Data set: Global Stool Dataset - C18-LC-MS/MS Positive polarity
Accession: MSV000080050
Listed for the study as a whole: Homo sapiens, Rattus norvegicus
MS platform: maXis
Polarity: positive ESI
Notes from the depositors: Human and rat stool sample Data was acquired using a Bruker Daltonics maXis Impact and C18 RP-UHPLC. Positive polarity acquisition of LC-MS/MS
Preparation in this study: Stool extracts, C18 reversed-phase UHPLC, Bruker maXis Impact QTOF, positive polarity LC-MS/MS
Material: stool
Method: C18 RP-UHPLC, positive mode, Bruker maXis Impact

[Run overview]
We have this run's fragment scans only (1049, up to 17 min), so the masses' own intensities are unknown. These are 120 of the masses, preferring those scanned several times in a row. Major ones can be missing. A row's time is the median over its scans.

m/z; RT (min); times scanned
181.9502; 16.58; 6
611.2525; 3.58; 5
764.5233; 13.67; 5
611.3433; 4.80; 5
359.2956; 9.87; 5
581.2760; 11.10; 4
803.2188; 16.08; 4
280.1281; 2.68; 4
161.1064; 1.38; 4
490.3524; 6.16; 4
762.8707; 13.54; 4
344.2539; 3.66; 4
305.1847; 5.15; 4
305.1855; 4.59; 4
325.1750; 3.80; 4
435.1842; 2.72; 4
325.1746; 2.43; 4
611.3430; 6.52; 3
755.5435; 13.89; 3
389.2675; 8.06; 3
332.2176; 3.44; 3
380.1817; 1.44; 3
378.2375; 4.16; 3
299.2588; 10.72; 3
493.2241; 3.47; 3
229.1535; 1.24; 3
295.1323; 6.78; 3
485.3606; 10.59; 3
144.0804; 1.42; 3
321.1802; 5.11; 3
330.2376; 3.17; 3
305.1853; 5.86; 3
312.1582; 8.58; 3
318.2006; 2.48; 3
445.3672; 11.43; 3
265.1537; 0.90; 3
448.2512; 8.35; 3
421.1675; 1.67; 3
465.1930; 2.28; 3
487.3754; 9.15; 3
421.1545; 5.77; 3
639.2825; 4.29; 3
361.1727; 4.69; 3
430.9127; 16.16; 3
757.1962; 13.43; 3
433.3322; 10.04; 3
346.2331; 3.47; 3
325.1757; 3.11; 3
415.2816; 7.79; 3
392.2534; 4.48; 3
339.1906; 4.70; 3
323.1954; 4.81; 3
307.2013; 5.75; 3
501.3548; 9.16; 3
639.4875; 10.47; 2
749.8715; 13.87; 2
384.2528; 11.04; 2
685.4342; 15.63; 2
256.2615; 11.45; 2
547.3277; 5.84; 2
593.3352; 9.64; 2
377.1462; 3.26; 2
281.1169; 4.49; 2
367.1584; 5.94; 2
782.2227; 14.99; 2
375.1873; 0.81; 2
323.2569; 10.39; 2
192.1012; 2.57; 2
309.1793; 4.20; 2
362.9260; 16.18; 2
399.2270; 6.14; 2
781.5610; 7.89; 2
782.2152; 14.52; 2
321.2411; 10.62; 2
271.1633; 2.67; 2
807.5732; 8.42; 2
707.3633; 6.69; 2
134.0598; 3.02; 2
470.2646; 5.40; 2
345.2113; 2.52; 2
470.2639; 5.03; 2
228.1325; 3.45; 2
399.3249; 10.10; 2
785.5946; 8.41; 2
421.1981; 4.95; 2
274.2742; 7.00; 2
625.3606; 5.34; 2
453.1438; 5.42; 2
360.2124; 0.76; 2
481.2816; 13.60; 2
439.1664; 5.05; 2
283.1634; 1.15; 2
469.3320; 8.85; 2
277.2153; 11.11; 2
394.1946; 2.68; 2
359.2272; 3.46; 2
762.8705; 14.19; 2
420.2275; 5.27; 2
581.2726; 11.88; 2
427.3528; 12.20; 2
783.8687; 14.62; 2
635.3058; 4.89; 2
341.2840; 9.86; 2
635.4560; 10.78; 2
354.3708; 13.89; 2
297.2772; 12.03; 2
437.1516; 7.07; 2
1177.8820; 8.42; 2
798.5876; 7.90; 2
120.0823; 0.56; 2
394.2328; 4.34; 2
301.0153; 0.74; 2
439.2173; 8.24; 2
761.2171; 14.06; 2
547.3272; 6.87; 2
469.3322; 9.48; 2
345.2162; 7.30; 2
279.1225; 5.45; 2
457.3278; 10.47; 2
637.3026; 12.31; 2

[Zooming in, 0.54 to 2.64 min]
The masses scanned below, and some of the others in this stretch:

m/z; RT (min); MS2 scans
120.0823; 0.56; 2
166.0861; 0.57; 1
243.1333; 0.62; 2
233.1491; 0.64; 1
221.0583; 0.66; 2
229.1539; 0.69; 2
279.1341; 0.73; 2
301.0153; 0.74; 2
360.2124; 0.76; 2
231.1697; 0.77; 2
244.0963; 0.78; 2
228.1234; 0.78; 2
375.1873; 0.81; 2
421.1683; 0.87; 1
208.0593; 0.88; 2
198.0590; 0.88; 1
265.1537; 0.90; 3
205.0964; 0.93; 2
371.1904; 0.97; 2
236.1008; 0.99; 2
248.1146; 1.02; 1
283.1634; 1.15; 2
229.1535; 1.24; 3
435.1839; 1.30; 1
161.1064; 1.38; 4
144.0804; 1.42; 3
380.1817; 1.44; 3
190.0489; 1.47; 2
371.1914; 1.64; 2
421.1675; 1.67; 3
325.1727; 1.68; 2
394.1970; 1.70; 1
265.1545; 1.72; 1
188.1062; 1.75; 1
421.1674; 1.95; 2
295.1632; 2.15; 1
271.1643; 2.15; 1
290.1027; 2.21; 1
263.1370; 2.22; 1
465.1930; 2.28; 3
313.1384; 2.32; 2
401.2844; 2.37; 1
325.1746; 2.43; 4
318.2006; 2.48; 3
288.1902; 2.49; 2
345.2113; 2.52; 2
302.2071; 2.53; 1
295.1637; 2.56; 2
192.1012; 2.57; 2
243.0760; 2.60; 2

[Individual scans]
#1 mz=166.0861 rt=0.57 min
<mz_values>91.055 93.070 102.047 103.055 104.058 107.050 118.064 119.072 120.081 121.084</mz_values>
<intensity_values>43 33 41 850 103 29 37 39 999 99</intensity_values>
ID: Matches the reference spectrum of Phenylalanine. Formula C9H11NO2, ion [M+H]+, structure NC(Cc1ccccc1)C(=O)O. No standard was run, so an isomer is possible. (Organic acids and derivatives / Carboxylic acids and derivatives).
Peaks: 120.081 C8H10N+ phenylalanine immonium; 118.064 C8H8N+; 107.050 C7H7O+; 103.055 C8H7+; 93.070 C7H9+; 91.055 C7H7+ benzyl/tropylium

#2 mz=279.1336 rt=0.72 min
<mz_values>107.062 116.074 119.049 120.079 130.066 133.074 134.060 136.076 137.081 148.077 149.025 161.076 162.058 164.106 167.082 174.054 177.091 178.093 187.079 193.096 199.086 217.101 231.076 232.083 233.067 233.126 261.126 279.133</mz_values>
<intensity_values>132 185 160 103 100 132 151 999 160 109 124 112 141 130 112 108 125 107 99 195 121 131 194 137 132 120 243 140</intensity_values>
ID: Tentative composition C14H19N2O4+. Likely class: Carboxylic acids and derivatives.
Peaks: 279.133 C14H19N2O4+ precursor; 233.126 C13H17N2O2+; 233.067 C12H11NO4+•; 232.083 C12H12N2O3+•; 231.076 C12H11N2O3+; 199.086 C12H11N2O+; 193.096 C10H13N2O2+; 177.091 C11H13O2+; 174.054 C10H8NO2+; 167.082 C8H11N2O2+; 164.106 C10H14NO+; 136.076 C8H10NO+; 134.060 C8H8NO+; 130.066 C9H8N+; 119.049 C8H7O+

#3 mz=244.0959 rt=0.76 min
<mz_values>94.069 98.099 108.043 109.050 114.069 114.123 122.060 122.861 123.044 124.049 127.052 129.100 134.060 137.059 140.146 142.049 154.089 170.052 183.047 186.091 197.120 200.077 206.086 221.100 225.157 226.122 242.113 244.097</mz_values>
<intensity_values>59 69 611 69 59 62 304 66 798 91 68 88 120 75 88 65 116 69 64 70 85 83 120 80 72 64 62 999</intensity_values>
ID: Ion formula C14H14NO3+; adduct and structure open.
Peaks: 244.097 C14H14NO3+ precursor; 186.091 C12H12NO+; 142.049 C6H8NO3+; 137.059 C8H9O2+; 134.060 C8H8NO+; 123.044 C7H7O2+; 122.060 C7H8NO+; 108.043 C6H6NO+

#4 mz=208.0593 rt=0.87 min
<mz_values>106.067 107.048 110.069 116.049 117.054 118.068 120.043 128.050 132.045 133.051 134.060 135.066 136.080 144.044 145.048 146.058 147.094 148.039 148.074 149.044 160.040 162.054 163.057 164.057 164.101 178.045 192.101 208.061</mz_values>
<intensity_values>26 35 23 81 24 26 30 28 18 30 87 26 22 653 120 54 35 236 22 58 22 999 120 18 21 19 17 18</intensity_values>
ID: Ion C10H10NO4+, likely [M+H]+ of C10H9NO4; structure open. Likely class: Indoles and derivatives.
Peaks: 208.061 C10H10NO4+ precursor; 162.054 C9H8NO2+; 148.039 C8H6NO2+; 144.044 C9H6NO+; 134.060 C8H8NO+; 116.049 C8H6N+
Possible structures for C10H9NO4 [M+H]+ (probability): 2-(7-hydroxy-2-oxo-1,3-dihydroindol-3-yl)acetic acid, O=C(O)CC1C(=O)Nc2c(O)cccc21, p=14%; 2-(6-hydroxy-2-oxo-1,3-dihydroindol-3-yl)acetic acid, O=C(O)CC1C(=O)Nc2cc(O)ccc21, p=5%; 2-(5-hydroxy-2-oxo-1,3-dihydroindol-3-yl)acetic acid, O=C(O)CC1C(=O)Nc2ccc(O)cc21 (in silico), p=3%; none of these, p=78%

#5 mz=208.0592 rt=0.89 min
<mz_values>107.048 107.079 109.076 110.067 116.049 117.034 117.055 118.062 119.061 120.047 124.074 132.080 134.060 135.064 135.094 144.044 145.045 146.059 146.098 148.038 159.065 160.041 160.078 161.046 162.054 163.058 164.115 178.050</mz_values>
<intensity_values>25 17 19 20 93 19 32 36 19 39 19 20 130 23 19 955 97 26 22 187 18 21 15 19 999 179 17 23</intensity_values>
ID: Ion C10H10NO4+, likely [M+H]+ of C10H9NO4; structure open. Likely class: Indoles and derivatives.
Peaks: 162.054 C9H8NO2+; 148.038 C8H6NO2+; 144.044 C9H6NO+; 134.060 C8H8NO+; 116.049 C8H6N+
Possible structures for C10H9NO4 [M+H]+ (probability): 2-(7-hydroxy-2-oxo-1,3-dihydroindol-3-yl)acetic acid, O=C(O)CC1C(=O)Nc2c(O)cccc21, p=14%; 2-(6-hydroxy-2-oxo-1,3-dihydroindol-3-yl)acetic acid, O=C(O)CC1C(=O)Nc2cc(O)ccc21, p=5%; 2-(5-hydroxy-2-oxo-1,3-dihydroindol-3-yl)acetic acid, O=C(O)CC1C(=O)Nc2ccc(O)cc21 (in silico), p=3%; none of these, p=78%

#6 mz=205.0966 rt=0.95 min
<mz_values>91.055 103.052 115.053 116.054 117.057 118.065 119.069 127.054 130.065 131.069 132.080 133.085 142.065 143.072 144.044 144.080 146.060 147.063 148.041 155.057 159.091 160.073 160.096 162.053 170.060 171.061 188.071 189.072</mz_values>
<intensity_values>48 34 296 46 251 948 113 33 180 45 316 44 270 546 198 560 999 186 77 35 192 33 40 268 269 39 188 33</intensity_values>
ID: Tryptophan, C11H12N2O2, [M+H]+, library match (level 2). SMILES NC(Cc1c[nH]c2ccccc12)C(=O)O No standard was run, so an isomer is possible. Class: Organoheterocyclic compounds > Indoles and derivatives.
Peaks: 188.071 C11H10NO2+; 170.060 C11H8NO+; 159.091 C10H11N2+ tryptophan immonium; 146.060 C9H8NO+; 144.080 C10H10N+; 143.072 C10H9N+•; 142.065 C10H8N+; 132.080 C9H10N+; 130.065 C9H8N+ indolylmethyl (quinolinium); 127.054 C10H7+; 118.065 C8H8N+; 117.057 C8H7N+•; 115.053 C9H7+; 91.055 C7H7+

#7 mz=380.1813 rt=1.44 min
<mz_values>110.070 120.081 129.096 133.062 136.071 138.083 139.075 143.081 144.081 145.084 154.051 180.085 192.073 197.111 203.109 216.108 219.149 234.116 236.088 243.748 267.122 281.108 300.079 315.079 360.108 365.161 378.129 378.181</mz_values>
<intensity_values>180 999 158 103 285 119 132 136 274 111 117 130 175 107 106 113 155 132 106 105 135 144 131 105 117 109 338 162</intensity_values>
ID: Low-mass fragments fit 144.081 C10H10N+, 143.081 C6H11N2O2+, 120.081 C8H10N+. Possible markers: 120.081 (phenylalanine immonium). No formula scored well. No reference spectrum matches.

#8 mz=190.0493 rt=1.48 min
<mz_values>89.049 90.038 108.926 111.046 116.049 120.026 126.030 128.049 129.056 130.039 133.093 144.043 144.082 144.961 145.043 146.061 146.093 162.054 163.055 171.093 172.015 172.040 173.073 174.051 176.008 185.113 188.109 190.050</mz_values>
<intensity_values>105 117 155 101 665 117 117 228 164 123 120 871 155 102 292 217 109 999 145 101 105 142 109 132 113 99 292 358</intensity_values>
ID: Ion formula C10H8NO3+; adduct and structure open.
Peaks: 190.050 C10H8NO3+ precursor; 172.040 C10H6NO2+; 162.054 C9H8NO2+; 144.043 C9H6NO+; 129.056 C9H7N+•; 128.049 C9H6N+; 116.049 C8H6N+

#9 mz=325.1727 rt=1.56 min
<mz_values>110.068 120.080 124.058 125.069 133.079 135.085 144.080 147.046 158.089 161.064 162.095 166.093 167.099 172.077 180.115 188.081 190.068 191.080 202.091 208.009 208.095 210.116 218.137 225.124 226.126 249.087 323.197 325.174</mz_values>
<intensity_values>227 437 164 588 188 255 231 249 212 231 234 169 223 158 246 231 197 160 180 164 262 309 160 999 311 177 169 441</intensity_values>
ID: Low-mass fragments fit 144.080 C10H10N+. No formula scored well. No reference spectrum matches.

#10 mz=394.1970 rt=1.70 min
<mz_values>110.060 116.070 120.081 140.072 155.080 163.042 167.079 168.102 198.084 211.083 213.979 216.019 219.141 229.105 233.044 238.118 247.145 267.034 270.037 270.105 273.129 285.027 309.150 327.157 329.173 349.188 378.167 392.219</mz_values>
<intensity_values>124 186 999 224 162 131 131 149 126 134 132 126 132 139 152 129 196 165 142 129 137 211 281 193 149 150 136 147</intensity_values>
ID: Low-mass fragments fit 120.081 C8H10N+, 116.070 C5H10NO2+. Possible markers: 120.081 (phenylalanine immonium). No formula scored well. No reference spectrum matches.

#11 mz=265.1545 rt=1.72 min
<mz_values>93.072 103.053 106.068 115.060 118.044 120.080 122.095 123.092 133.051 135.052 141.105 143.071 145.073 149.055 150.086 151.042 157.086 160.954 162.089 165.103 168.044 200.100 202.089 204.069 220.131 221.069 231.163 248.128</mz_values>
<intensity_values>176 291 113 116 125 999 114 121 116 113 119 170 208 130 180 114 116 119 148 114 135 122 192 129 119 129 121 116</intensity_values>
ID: Ion C14H21N2O3+, likely [M+H]+ of C14H20N2O3; structure open. Some main peaks are unassigned, so the spectrum may be mixed.

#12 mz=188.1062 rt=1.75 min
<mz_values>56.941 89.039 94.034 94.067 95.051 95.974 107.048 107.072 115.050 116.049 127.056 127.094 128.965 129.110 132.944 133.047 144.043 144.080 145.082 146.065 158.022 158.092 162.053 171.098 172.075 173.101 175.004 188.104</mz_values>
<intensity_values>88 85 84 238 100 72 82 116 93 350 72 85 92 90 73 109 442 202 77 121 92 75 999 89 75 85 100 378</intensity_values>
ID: Tentative composition C12H14NO+.

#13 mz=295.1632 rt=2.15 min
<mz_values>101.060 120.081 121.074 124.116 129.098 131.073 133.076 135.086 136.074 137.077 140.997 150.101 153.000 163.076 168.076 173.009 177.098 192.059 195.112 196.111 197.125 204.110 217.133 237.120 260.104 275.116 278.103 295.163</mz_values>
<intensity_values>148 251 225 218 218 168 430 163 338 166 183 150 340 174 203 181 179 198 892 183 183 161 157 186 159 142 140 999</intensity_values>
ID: Tentative composition C15H23N2O4+. A better scan would help confirm this.

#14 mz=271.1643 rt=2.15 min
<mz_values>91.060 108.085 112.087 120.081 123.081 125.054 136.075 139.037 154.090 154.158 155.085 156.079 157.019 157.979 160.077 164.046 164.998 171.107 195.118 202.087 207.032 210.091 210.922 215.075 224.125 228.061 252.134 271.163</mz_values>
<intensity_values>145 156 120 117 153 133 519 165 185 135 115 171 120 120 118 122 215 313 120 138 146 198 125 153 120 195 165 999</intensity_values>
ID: Tentative composition C13H23N2O4+. A better scan would help confirm this. Some main peaks are unassigned, so the spectrum may be mixed.

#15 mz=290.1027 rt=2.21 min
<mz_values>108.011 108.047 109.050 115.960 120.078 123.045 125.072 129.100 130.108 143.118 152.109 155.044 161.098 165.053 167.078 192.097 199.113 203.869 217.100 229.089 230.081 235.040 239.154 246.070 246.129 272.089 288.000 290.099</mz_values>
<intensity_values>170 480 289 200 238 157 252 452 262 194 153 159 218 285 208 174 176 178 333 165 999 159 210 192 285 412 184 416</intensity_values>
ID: Tentative composition C15H16NO5+. A better scan would help confirm this. Some main peaks are unassigned, so the spectrum may be mixed.

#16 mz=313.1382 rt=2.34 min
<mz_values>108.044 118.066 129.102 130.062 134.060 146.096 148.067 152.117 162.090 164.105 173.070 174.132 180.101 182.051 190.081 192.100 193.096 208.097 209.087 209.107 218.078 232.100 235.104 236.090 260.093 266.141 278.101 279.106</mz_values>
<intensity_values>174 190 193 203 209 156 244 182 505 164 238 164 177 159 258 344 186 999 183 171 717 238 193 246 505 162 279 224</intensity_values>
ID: Tentative composition C14H21N2O6+. A better scan would help confirm this.
Peaks: 278.101 C14H16NO5+; 260.093 C14H14NO4+; 236.090 C12H14NO4+; 208.097 C11H14NO3+; 193.096 C10H13N2O2+; 192.100 C11H14NO2+; 180.101 C10H14NO2+; 162.090 C10H12NO+; 146.096 C10H12N+; 134.060 C8H8NO+; 129.102 C6H13N2O+; 118.066 C8H8N+; 108.044 C6H6NO+

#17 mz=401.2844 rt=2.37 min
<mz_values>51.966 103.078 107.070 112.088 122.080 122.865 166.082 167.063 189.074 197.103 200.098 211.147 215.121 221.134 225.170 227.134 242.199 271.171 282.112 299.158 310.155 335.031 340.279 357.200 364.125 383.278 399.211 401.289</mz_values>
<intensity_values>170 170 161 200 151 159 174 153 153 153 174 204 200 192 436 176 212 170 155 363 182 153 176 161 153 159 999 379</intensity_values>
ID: Tentative composition C18H37N6O4+. A better scan would help confirm this.

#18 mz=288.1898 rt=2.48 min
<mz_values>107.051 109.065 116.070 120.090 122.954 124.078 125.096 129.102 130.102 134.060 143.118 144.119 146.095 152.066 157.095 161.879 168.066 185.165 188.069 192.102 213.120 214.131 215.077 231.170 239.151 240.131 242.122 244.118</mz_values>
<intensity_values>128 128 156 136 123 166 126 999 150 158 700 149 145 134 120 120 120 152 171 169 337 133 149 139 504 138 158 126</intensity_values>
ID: Tentative composition C13H26N3O4+. A better scan would help confirm this.

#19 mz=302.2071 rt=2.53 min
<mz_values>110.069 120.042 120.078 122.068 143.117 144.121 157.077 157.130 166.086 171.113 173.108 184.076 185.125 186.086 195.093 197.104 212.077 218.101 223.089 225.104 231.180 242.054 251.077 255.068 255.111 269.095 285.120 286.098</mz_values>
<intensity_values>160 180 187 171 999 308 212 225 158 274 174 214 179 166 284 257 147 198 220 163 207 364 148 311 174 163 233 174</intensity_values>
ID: Tentative composition C14H28N3O4+. A better scan would help confirm this. Some main peaks are unassigned, so the spectrum may be mixed.

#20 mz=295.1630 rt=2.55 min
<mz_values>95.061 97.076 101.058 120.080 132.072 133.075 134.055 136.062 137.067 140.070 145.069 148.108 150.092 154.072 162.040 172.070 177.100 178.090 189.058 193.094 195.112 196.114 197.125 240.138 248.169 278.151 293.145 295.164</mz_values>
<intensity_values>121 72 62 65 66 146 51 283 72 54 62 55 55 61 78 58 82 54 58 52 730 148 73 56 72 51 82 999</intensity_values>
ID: Tentative composition C15H23N2O4+. A better scan would help confirm this.
Peaks: 295.164 C15H23N2O4+ precursor; 195.112 C10H15N2O2+; 150.092 C9H12NO+; 140.070 C7H10NO2+; 136.062 C7H8N2O+•; 133.075 C8H9N2+; 120.080 C8H10N+; 97.076 C5H9N2+; 95.061 C5H7N2+

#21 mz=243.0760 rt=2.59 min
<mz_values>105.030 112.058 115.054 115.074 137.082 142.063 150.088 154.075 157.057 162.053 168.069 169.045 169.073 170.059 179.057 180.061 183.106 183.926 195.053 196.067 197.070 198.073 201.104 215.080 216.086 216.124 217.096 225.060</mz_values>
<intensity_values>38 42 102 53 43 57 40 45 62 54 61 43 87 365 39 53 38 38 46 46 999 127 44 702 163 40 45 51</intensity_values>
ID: Ion C13H11N2O3+, likely [M+H]+ of C13H10N2O3; structure open.
Peaks: 215.080 C12H11N2O2+; 197.070 C12H9N2O+; 170.059 C11H8NO+; 115.054 C9H7+
Possible structures for C13H10N2O3 [M+H]+ (probability): Cc1nc(C(=O)O)cc2c1[nH]c1ccc(O)cc12 (in silico), p=8%; 5-(6-hydroxy-1H-indol-3-yl)-1H-pyrrole-2-carboxylic acid, O=C(O)c1ccc(-c2c[nH]c3cc(O)ccc23)[nH]1, p=4%; Cc1nc(C(=O)O)cc2c1[nH]c1cc(O)ccc12 (in silico), p=3%; 5-(4-hydroxy-1H-indol-3-yl)-1H-pyrrole-2-carboxylic acid, O=C(O)c1ccc(-c2c[nH]c3cccc(O)c23)[nH]1, p=3%; none of these, p=82%

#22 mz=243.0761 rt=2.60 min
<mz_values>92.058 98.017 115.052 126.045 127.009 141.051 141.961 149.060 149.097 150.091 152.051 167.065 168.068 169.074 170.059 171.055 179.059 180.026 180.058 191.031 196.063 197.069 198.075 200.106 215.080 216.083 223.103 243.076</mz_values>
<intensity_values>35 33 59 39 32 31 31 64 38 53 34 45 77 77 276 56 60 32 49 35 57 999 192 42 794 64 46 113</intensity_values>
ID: Ion C13H11N2O3+, likely [M+H]+ of C13H10N2O3; structure open.
Peaks: 243.076 C13H11N2O3+ precursor; 215.080 C12H11N2O2+; 197.069 C12H9N2O+; 179.059 C12H7N2+; 171.055 C10H7N2O+; 170.059 C11H8NO+; 149.060 C9H9O2+
Possible structures for C13H10N2O3 [M+H]+ (probability): Cc1nc(C(=O)O)cc2c1[nH]c1ccc(O)cc12 (in silico), p=8%; 5-(6-hydroxy-1H-indol-3-yl)-1H-pyrrole-2-carboxylic acid, O=C(O)c1ccc(-c2c[nH]c3cc(O)ccc23)[nH]1, p=4%; Cc1nc(C(=O)O)cc2c1[nH]c1cc(O)ccc12 (in silico), p=3%; 5-(4-hydroxy-1H-indol-3-yl)-1H-pyrrole-2-carboxylic acid, O=C(O)c1ccc(-c2c[nH]c3cccc(O)c23)[nH]1, p=3%; none of these, p=82%

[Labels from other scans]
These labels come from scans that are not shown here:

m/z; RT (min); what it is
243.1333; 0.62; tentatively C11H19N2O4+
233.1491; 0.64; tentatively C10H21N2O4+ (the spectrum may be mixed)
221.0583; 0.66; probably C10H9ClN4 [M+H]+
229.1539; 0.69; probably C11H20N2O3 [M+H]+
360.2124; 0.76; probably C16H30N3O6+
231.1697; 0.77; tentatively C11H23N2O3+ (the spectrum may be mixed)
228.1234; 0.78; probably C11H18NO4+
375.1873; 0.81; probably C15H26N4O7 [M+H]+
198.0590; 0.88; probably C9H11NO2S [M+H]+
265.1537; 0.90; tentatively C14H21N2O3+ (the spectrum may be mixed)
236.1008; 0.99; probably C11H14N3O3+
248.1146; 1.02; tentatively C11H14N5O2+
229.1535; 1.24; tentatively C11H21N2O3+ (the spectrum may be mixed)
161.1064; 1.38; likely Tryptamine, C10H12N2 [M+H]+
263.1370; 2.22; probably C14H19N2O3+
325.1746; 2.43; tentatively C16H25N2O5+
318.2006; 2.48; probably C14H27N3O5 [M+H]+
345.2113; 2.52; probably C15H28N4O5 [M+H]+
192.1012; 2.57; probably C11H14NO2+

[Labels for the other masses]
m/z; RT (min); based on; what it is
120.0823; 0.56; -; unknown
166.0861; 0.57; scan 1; putatively Phenylalanine, C9H11NO2 [M+H]+
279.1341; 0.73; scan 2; tentatively C14H19N2O4+
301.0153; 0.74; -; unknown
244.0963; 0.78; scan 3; C14H14NO3+
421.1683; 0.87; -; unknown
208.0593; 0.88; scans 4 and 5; probably C10H9NO4 [M+H]+
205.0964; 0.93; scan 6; putatively Tryptophan, C11H12N2O2 [M+H]+
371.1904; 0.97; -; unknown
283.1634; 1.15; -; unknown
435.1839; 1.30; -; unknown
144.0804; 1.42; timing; probably [M+H-NH3]+ of the molecule that gives 161.1064 (likely Tryptamine)
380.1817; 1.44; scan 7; unknown
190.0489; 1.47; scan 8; C10H8NO3+
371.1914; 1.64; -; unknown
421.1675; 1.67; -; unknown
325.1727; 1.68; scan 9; unknown
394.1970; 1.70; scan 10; unknown
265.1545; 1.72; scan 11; probably C14H20N2O3 [M+H]+ (the spectrum may be mixed)
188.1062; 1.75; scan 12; tentatively C12H14NO+
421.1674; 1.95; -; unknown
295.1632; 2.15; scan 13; tentatively C15H23N2O4+
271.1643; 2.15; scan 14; tentatively C13H23N2O4+ (the spectrum may be mixed)
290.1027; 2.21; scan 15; tentatively C15H16NO5+ (the spectrum may be mixed)
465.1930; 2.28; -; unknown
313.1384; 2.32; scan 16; tentatively C14H21N2O6+
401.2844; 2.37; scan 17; tentatively C18H37N6O4+
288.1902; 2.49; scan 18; tentatively C13H26N3O4+
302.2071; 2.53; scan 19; tentatively C14H28N3O4+ (the spectrum may be mixed)
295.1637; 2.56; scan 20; tentatively C15H23N2O4+
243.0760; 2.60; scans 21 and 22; probably C13H10N2O3 [M+H]+

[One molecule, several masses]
- At 1.38 min, 2 masses probably come from one molecule, likely Tryptamine (C10H12N2): 161.1064 [M+H]+ and 144.0804 [M+H-NH3]+.